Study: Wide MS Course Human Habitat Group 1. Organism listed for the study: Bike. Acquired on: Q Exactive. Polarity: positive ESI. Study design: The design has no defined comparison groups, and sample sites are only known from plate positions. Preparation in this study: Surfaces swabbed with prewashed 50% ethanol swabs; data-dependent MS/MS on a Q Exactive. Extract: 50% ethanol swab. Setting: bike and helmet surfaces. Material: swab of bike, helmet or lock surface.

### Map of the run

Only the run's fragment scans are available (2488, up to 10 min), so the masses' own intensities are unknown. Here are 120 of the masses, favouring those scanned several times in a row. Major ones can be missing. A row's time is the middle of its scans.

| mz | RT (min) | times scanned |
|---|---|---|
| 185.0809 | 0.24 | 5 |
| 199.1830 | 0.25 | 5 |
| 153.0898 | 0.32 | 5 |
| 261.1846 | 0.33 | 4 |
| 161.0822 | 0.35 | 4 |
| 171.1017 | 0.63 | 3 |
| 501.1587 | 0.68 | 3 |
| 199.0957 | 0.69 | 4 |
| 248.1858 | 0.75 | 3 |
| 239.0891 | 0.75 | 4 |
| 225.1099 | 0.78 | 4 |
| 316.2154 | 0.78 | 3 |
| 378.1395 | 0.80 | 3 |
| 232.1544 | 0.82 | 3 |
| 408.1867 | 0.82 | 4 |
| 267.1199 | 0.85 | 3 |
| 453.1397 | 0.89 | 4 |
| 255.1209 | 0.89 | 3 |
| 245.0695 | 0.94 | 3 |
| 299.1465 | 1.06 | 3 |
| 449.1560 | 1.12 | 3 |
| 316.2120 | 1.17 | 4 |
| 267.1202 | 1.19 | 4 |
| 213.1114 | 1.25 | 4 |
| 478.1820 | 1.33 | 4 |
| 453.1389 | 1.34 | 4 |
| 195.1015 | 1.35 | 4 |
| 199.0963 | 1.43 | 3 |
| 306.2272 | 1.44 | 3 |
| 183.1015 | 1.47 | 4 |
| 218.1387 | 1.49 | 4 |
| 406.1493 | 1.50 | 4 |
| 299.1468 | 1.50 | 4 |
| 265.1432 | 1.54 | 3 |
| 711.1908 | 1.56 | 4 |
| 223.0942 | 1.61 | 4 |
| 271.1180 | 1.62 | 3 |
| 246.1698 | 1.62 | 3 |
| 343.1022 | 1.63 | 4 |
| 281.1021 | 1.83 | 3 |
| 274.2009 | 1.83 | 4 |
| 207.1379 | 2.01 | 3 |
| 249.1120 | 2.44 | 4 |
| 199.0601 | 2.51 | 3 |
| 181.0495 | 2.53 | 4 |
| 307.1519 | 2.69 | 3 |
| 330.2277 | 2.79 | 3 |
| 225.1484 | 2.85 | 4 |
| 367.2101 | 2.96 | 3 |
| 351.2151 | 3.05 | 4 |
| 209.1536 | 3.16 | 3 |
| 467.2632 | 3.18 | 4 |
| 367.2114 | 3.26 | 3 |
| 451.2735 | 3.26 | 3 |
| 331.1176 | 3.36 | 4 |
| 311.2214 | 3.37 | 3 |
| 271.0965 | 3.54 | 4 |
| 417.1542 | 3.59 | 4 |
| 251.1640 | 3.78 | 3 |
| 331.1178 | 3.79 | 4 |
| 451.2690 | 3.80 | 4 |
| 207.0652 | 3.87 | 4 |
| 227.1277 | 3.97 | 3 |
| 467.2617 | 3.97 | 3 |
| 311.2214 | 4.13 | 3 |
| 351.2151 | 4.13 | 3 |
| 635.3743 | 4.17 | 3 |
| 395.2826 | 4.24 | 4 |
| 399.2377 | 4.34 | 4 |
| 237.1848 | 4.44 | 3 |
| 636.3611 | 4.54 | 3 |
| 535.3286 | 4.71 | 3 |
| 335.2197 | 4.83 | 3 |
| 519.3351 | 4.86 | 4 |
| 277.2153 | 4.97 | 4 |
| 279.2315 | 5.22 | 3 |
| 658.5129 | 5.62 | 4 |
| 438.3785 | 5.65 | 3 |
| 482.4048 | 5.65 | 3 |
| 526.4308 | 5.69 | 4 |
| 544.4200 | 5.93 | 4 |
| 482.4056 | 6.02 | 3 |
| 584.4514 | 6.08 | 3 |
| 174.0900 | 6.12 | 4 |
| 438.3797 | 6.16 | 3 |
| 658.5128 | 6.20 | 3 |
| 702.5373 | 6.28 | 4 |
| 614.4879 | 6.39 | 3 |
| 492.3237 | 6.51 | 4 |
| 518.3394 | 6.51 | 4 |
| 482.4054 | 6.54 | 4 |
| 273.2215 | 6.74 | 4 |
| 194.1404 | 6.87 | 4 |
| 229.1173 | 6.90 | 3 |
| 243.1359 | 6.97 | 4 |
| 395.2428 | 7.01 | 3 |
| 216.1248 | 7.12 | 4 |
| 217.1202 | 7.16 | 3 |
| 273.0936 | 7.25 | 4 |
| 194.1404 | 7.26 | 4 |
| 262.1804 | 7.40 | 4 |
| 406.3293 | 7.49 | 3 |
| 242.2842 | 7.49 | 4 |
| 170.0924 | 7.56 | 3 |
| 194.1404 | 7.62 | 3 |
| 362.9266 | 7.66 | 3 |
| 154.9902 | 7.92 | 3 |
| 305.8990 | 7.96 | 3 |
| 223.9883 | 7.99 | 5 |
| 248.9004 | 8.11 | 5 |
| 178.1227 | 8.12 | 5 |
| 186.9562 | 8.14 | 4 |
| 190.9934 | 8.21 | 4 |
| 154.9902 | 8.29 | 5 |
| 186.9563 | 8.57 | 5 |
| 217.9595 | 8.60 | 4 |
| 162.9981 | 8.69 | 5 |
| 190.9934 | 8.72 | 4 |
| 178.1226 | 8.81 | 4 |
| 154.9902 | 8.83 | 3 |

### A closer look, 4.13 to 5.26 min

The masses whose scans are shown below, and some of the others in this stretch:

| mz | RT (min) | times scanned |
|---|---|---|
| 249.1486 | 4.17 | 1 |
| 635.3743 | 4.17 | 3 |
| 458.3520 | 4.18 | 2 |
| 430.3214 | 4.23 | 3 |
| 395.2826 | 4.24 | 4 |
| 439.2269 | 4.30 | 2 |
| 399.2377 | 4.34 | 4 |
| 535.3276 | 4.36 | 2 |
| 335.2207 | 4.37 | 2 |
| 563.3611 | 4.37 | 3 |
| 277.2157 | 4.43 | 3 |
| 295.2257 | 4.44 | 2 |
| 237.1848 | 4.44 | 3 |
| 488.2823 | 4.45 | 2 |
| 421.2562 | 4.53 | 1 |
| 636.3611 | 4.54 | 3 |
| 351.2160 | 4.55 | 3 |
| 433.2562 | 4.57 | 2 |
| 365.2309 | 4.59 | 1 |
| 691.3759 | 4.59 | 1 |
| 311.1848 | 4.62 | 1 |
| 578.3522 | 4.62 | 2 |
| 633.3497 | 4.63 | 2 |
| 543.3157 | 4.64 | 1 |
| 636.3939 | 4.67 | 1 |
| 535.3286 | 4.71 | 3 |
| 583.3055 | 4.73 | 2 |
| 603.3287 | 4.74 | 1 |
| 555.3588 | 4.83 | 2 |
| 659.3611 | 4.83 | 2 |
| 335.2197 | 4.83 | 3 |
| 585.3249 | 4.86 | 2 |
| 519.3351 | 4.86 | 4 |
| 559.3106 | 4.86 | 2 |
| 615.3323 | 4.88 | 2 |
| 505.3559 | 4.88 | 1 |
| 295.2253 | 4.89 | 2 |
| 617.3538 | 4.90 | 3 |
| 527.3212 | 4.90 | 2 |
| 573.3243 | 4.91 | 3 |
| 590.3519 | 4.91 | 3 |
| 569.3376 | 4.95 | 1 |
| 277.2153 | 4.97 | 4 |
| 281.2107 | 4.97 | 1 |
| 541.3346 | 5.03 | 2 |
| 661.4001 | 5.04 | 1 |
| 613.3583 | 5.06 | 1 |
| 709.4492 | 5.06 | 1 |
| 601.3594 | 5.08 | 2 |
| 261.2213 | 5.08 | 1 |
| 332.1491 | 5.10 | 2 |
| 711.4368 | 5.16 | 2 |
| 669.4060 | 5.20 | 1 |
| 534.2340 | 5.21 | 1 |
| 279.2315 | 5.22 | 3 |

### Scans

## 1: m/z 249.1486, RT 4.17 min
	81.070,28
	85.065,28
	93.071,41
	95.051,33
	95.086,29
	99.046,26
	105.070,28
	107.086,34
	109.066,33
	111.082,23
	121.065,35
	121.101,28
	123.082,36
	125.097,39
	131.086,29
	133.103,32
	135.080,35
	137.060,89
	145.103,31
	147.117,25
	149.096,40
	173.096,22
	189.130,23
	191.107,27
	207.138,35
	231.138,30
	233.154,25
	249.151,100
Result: Neutral losses: H2O to 231.138, C2H2O to 207.138. Small ions: 147.117 C11H15+, 131.086 C10H11+, 121.065 C8H9O+, 107.086 C8H11+, 105.070 C8H9+, 95.086 C7H11+, 85.065 C5H9O+, 81.070 C6H9+.

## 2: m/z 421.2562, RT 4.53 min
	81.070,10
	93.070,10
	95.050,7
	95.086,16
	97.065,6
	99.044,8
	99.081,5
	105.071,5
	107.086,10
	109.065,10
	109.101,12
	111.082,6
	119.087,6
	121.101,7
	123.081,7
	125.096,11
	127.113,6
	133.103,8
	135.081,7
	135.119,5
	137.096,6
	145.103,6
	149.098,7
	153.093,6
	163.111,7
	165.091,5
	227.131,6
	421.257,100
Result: Composition C24H37O6+; not identified further.
Peaks:
421.257 = C24H37O6+ precursor
165.091 = C10H13O2+
163.111 = C11H15O+
137.096 = C9H13O+
109.101 = C8H13+
109.065 = C7H9O+
107.086 = C8H11+
99.081 = C6H11O+
99.044 = C5H7O2+
97.065 = C6H9O+
95.086 = C7H11+
95.050 = C6H7O+
93.070 = C7H9+
81.070 = C6H9+

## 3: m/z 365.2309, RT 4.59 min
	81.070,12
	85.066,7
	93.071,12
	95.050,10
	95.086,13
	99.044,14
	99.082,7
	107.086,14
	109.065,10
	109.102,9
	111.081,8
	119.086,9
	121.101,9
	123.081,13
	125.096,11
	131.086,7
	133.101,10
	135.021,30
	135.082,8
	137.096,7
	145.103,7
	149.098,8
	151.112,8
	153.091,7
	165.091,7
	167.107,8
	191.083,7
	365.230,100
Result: Best ion formula, uncertain: C21H33O5+.
Peaks:
365.230 = C21H33O5+ precursor
167.107 = C10H15O2+
165.091 = C10H13O2+
151.112 = C10H15O+
137.096 = C9H13O+
131.086 = C10H11+
119.086 = C9H11+
111.081 = C7H11O+
109.102 = C8H13+
109.065 = C7H9O+
107.086 = C8H11+
99.044 = C5H7O2+
95.086 = C7H11+
95.050 = C6H7O+
81.070 = C6H9+

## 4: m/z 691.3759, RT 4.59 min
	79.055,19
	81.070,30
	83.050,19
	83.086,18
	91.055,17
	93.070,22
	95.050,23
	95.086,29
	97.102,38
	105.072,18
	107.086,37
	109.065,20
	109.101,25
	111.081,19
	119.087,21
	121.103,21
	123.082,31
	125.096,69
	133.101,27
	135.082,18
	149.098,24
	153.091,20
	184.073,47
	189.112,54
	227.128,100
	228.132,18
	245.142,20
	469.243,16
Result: Small ions: 111.081 C7H11O+, 109.101 C8H13+, 109.065 C7H9O+, 107.086 C8H11+, 97.102 C7H13+, 95.086 C7H11+, 95.050 C6H7O+, 93.070 C7H9+, 91.055 C7H7+, 83.086 C6H11+, 83.050 C5H7O+, 81.070 C6H9+, 79.055 C6H7+.

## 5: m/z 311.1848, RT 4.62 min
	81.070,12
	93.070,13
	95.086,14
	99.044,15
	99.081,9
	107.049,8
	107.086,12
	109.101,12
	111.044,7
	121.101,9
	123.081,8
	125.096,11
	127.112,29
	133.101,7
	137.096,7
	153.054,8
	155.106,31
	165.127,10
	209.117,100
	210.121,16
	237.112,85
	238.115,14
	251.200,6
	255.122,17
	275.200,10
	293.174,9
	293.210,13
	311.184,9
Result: Best ion formula, uncertain: C17H27O5+.
Peaks:
311.184 = C17H27O5+ precursor
293.174 = C17H25O4+ (H2O lost)
255.122 = C13H19O5+ (C4H8 lost)
237.112 = C13H17O4+ (C4H10O lost)
209.117 = C12H17O3+
165.127 = C11H17O+
155.106 = C9H15O2+
153.054 = C8H9O3+
137.096 = C9H13O+
127.112 = C8H15O+
111.044 = C6H7O2+
109.101 = C8H13+
107.086 = C8H11+
107.049 = C7H7O+
99.081 = C6H11O+
99.044 = C5H7O2+
95.086 = C7H11+
93.070 = C7H9+
81.070 = C6H9+

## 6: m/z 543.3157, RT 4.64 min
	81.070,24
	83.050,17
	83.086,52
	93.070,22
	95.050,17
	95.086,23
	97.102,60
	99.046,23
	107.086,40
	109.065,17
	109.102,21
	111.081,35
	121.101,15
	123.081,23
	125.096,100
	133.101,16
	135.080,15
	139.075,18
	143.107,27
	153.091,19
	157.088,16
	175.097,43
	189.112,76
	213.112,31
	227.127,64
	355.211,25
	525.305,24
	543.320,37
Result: Best ion formula, uncertain: C28H47O10+.
Peaks:
543.320 = C28H47O10+ precursor
525.305 = C28H45O9+ (H2O lost)
355.211 = C19H31O6+
227.127 = C12H19O4+
213.112 = C11H17O4+
189.112 = C9H17O4+
175.097 = C8H15O4+
143.107 = C8H15O2+
139.075 = C8H11O2+
111.081 = C7H11O+
109.102 = C8H13+
109.065 = C7H9O+
107.086 = C8H11+
97.102 = C7H13+
95.086 = C7H11+
95.050 = C6H7O+
93.070 = C7H9+
83.086 = C6H11+
83.050 = C5H7O+
81.070 = C6H9+

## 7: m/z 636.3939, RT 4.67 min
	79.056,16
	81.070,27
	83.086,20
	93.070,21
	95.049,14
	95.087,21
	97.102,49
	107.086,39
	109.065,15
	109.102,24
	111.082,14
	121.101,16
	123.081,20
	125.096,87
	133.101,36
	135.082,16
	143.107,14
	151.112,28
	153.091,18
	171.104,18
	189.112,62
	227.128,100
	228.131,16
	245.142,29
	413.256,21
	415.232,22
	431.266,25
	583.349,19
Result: Composition C31H58NO12+; not identified further.
Peaks:
583.349 = C31H51O10+ (2 H2O + NH3 lost)
431.266 = C22H39O8+
415.232 = C21H35O8+
245.142 = C15H19NO2+•
227.128 = C12H19O4+
189.112 = C9H17O4+
171.104 = C12H13N+•
151.112 = C10H15O+
143.107 = C8H15O2+
109.102 = C8H13+
109.065 = C7H9O+
107.086 = C8H11+
97.102 = C7H13+
95.049 = C6H7O+
93.070 = C7H9+
83.086 = C6H11+
81.070 = C6H9+

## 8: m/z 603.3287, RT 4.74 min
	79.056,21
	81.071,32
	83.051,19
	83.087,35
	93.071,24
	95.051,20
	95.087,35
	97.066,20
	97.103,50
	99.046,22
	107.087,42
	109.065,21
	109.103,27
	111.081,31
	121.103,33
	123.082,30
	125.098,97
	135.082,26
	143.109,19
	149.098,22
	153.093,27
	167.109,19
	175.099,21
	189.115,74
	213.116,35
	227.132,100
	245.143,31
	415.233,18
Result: Small ions: 111.081 C7H11O+, 109.065 C7H9O+.

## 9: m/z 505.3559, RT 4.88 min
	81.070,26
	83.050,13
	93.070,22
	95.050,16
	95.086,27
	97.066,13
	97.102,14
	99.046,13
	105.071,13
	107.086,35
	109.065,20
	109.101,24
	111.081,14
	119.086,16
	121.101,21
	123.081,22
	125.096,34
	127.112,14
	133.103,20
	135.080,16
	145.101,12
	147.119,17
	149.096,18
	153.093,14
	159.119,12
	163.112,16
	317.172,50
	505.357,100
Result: Small ions: 163.112 C11H15O+, 145.101 C11H13+, 127.112 C8H15O+, 119.086 C9H11+, 111.081 C7H11O+, 109.101 C8H13+, 109.065 C7H9O+, 107.086 C8H11+, 97.102 C7H13+, 95.086 C7H11+, 95.050 C6H7O+, 93.070 C7H9+, 83.050 C5H7O+, 81.070 C6H9+.

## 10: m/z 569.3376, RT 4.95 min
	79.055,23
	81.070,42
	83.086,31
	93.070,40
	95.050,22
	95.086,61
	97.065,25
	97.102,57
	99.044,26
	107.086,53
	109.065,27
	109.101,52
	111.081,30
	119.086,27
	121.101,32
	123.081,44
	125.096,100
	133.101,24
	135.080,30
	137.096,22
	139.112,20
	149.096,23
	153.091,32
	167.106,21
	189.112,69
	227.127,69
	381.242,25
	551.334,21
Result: Small ions: 139.112 C9H15O+, 137.096 C9H13O+, 119.086 C9H11+, 111.081 C7H11O+, 109.101 C8H13+, 109.065 C7H9O+, 107.086 C8H11+, 99.044 C5H7O2+, 97.102 C7H13+, 97.065 C6H9O+, 95.086 C7H11+, 95.050 C6H7O+, 93.070 C7H9+, 83.086 C6H11+, 81.070 C6H9+, 79.055 C6H7+.

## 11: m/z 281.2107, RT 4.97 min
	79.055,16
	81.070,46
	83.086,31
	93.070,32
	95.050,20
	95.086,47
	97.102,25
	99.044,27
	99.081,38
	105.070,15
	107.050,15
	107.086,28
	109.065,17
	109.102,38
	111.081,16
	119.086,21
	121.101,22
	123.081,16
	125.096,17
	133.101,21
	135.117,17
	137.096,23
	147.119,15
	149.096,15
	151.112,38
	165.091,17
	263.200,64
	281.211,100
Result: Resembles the [M+H]+ spectrum of 8-[3-oxo-2-[(E)-pent-2-enyl]cyclopenten-1-yl]octanoic acid (CCC=CCC1=C(CCCCCCCC(=O)O)CCC1=O, m/z 293.2111); the precursor differs by -C. Ion C17H29O3+, neutral C17H28O3. The scaffold is a hypothesis.
Peaks:
281.211 = C17H29O3+ precursor
263.200 = C17H27O2+ (H2O lost)
151.112 = C10H15O+
137.096 = C9H13O+
135.117 = C10H15+
119.086 = C9H11+
111.081 = C7H11O+
109.102 = C8H13+
109.065 = C7H9O+
107.086 = C8H11+
107.050 = C7H7O+
105.070 = C8H9+
97.102 = C7H13+
95.086 = C7H11+
95.050 = C6H7O+
93.070 = C7H9+
83.086 = C6H11+
81.070 = C6H9+
79.055 = C6H7+

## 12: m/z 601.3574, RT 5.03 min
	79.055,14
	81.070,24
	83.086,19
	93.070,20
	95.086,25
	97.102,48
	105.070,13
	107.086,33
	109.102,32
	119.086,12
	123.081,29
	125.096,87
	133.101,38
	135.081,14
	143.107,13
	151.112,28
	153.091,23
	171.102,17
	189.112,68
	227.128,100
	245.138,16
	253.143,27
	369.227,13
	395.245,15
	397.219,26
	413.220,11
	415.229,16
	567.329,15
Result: Composition C31H53O11+; not identified further. This ion alone may not settle the call.
Peaks:
369.227 = C20H33O6+
253.143 = C14H21O4+
245.138 = C12H21O5+
227.128 = C12H19O4+
189.112 = C9H17O4+
171.102 = C9H15O3+
151.112 = C10H15O+
143.107 = C8H15O2+
119.086 = C9H11+
109.102 = C8H13+
107.086 = C8H11+
105.070 = C8H9+
97.102 = C7H13+
95.086 = C7H11+
93.070 = C7H9+
83.086 = C6H11+
81.070 = C6H9+
79.055 = C6H7+

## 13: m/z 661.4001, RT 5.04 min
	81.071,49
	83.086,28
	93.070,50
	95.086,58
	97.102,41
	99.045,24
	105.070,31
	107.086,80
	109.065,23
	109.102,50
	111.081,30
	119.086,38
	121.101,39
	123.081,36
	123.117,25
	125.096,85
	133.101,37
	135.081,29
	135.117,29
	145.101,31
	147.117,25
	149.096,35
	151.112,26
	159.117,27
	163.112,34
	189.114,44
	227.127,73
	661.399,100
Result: Tentative formulas, best first: C30H61O15+ 0.56. Top candidate: [M+H]+ of C30H60O15. Under C30H61O15+: assigned product ions: 227.127 C12H19O4+, 163.112 C11H15O+, 159.117 C12H15+, 151.112 C10H15O+, 147.117 C11H15+, 145.101 C11H13+, 135.117 C10H15+, 123.117 C9H15+, 119.086 C9H11+, 111.081 C7H11O+, 109.102 C8H13+, 109.065 C7H9O+, 107.086 C8H11+, 105.070 C8H9+, 99.045 C5H7O2+, 97.102 C7H13+, 95.086 C7H11+, 93.070 C7H9+, 83.086 C6H11+, 81.071 C6H9+.

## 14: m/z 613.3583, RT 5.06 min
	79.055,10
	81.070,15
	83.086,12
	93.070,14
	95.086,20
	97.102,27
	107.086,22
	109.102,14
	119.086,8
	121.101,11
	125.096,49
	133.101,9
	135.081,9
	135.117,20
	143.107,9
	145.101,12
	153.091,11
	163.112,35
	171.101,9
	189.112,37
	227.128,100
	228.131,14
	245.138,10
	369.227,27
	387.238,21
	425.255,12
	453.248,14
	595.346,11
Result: Ion C32H53O11+, likely [M+H]+ of C32H52O11; structure open.
Peaks:
595.346 = C32H51O10+ (H2O lost)
453.248 = C24H37O8+
425.255 = C23H37O7+
387.238 = C20H35O7+
369.227 = C20H33O6+
245.138 = C12H21O5+
227.128 = C12H19O4+
189.112 = C9H17O4+
171.101 = C9H15O3+
163.112 = C11H15O+
145.101 = C11H13+
143.107 = C8H15O2+
135.117 = C10H15+
119.086 = C9H11+
109.102 = C8H13+
107.086 = C8H11+
97.102 = C7H13+
95.086 = C7H11+
93.070 = C7H9+
83.086 = C6H11+
81.070 = C6H9+
79.055 = C6H7+

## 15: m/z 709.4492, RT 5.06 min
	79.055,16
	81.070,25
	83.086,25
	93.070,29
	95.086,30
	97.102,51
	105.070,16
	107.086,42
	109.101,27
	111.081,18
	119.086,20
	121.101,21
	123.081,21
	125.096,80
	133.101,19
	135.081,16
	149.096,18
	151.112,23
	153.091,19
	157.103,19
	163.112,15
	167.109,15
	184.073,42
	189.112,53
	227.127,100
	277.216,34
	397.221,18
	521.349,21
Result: Small ions: 163.112 C11H15O+, 151.112 C10H15O+, 119.086 C9H11+, 111.081 C7H11O+, 109.101 C8H13+, 107.086 C8H11+, 105.070 C8H9+, 97.102 C7H13+, 95.086 C7H11+, 93.070 C7H9+, 83.086 C6H11+, 81.070 C6H9+, 79.055 C6H7+. Tentative formulas, best first: C39H65O11+ 0.11.

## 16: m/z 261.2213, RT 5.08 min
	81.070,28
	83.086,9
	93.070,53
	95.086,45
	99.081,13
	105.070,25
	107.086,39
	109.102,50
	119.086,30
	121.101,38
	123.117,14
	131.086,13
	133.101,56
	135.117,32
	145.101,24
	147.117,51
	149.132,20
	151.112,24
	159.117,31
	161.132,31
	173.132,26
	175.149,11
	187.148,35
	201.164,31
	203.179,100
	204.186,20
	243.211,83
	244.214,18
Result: Composition C18H29O+; not identified further.
Peaks:
243.211 = C18H27+ (H2O lost)
203.179 = C15H23+ (C3H6O lost)
201.164 = C15H21+ (C3H8O lost)
187.148 = C14H19+ (C4H10O lost)
175.149 = C13H19+ (C5H10O lost)
173.132 = C13H17+ (C5H12O lost)
161.132 = C12H17+
159.117 = C12H15+
151.112 = C10H15O+
149.132 = C11H17+
147.117 = C11H15+
145.101 = C11H13+
135.117 = C10H15+
131.086 = C10H11+
123.117 = C9H15+
119.086 = C9H11+
109.102 = C8H13+
107.086 = C8H11+
105.070 = C8H9+
99.081 = C6H11O+
95.086 = C7H11+
93.070 = C7H9+
83.086 = C6H11+
81.070 = C6H9+

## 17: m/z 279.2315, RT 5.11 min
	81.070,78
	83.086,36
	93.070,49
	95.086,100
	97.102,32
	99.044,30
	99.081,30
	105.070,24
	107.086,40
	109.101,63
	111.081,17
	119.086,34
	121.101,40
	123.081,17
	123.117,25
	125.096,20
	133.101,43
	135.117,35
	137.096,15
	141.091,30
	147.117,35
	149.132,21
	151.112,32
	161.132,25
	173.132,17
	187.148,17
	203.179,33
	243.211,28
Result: Composition C18H31O2+; not identified further. Class: Fatty Acyls.
Peaks:
243.211 = C18H27+ (2 H2O lost)
203.179 = C15H23+ (C3H8O2 lost)
161.132 = C12H17+
151.112 = C10H15O+
149.132 = C11H17+
147.117 = C11H15+
141.091 = C8H13O2+
137.096 = C9H13O+
135.117 = C10H15+
123.117 = C9H15+
119.086 = C9H11+
111.081 = C7H11O+
109.101 = C8H13+
107.086 = C8H11+
105.070 = C8H9+
99.081 = C6H11O+
99.044 = C5H7O2+
97.102 = C7H13+
95.086 = C7H11+
93.070 = C7H9+
83.086 = C6H11+
81.070 = C6H9+

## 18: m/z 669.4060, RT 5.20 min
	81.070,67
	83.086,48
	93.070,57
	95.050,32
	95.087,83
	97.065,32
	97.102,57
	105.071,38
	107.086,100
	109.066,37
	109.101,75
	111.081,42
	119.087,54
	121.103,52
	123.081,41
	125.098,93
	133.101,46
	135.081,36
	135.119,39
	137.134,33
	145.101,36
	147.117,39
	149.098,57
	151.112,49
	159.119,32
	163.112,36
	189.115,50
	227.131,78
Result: Small ions: 163.112 C11H15O+, 151.112 C10H15O+, 147.117 C11H15+, 145.101 C11H13+, 111.081 C7H11O+, 109.101 C8H13+, 107.086 C8H11+, 97.102 C7H13+, 97.065 C6H9O+, 95.050 C6H7O+, 93.070 C7H9+, 83.086 C6H11+, 81.070 C6H9+.

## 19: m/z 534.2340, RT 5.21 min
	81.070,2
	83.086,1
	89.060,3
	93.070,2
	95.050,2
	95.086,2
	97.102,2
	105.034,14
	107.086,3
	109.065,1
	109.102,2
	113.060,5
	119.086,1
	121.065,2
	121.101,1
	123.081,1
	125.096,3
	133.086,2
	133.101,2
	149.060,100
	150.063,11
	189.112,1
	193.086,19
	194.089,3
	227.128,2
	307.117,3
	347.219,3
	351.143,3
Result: Ion C27H36NO10+, likely [M+NH4]+ of C27H32O10; structure open. Class: Benzene and substituted derivatives.
Structure candidates for C27H32O10 [M+NH4]+, most likely first:
O=C(CCCC(=O)OCCOCCOC(=O)c1ccccc1)OCCOCCOC(=O)c1ccccc1 (in silico) 0.17
CC(CC(=O)OCCOCCOC(=O)c1ccccc1)C(=O)OCCOCCOC(=O)c1ccccc1 (in silico) 0.03
none of these 0.80
Peaks:
193.086 = C11H13O3+
149.060 = C9H9O2+
113.060 = C6H9O2+
105.034 = C7H5O+

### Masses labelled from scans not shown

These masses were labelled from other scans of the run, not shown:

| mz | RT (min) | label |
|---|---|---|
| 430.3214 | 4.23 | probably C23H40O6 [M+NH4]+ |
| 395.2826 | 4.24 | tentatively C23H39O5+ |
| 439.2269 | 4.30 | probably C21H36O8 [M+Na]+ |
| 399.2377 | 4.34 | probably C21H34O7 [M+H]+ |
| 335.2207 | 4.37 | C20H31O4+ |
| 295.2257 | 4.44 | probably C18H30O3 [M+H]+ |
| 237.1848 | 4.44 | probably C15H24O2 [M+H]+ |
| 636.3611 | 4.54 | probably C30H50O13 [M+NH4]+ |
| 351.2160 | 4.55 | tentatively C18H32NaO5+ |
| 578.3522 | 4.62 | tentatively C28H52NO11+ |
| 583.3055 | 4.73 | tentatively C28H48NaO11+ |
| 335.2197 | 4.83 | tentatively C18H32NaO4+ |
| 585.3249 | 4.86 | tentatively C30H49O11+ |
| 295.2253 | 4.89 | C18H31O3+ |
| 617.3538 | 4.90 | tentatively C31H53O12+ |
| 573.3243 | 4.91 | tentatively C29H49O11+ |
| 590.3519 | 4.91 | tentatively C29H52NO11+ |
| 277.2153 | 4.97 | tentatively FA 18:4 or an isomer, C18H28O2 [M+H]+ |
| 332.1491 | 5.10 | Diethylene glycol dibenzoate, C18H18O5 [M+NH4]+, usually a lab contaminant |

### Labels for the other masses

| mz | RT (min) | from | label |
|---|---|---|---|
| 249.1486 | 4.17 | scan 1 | unknown |
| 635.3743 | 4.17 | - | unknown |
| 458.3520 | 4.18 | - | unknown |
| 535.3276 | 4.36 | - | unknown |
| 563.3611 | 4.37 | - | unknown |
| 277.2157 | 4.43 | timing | probably [M+H-H2O]+ of the molecule that gives 295.2257 (C18H30O3) |
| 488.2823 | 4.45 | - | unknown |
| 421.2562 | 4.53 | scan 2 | C24H37O6+ |
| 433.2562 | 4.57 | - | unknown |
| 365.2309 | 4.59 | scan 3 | tentatively C21H33O5+ |
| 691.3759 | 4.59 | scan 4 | unknown |
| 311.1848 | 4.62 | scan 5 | tentatively C17H27O5+ |
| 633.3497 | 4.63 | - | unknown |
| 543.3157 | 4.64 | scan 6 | tentatively C28H47O10+ |
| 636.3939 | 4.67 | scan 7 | C31H58NO12+ |
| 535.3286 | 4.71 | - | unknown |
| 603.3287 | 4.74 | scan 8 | unknown |
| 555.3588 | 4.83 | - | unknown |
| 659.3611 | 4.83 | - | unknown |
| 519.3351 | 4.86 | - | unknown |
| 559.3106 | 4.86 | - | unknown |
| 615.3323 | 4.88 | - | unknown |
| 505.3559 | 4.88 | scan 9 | unknown |
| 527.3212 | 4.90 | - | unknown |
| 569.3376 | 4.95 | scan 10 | unknown |
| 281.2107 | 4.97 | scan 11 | probably C17H28O3 [M+H]+ |
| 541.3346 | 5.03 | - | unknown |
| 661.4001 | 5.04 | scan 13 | unknown |
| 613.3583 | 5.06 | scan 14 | probably C32H52O11 [M+H]+ |
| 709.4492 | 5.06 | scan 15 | unknown |
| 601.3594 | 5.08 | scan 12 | probably C31H53O11+ |
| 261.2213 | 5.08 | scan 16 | C18H29O+ |
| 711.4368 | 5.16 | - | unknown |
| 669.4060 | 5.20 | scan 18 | unknown |
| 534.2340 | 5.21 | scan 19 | probably C27H32O10 [M+NH4]+ |
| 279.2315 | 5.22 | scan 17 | C18H31O2+ |

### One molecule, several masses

- At 4.44 min, 2 masses probably come from one molecule, C18H30O3: 295.2257 [M+H]+ and 277.2157 [M+H-H2O]+.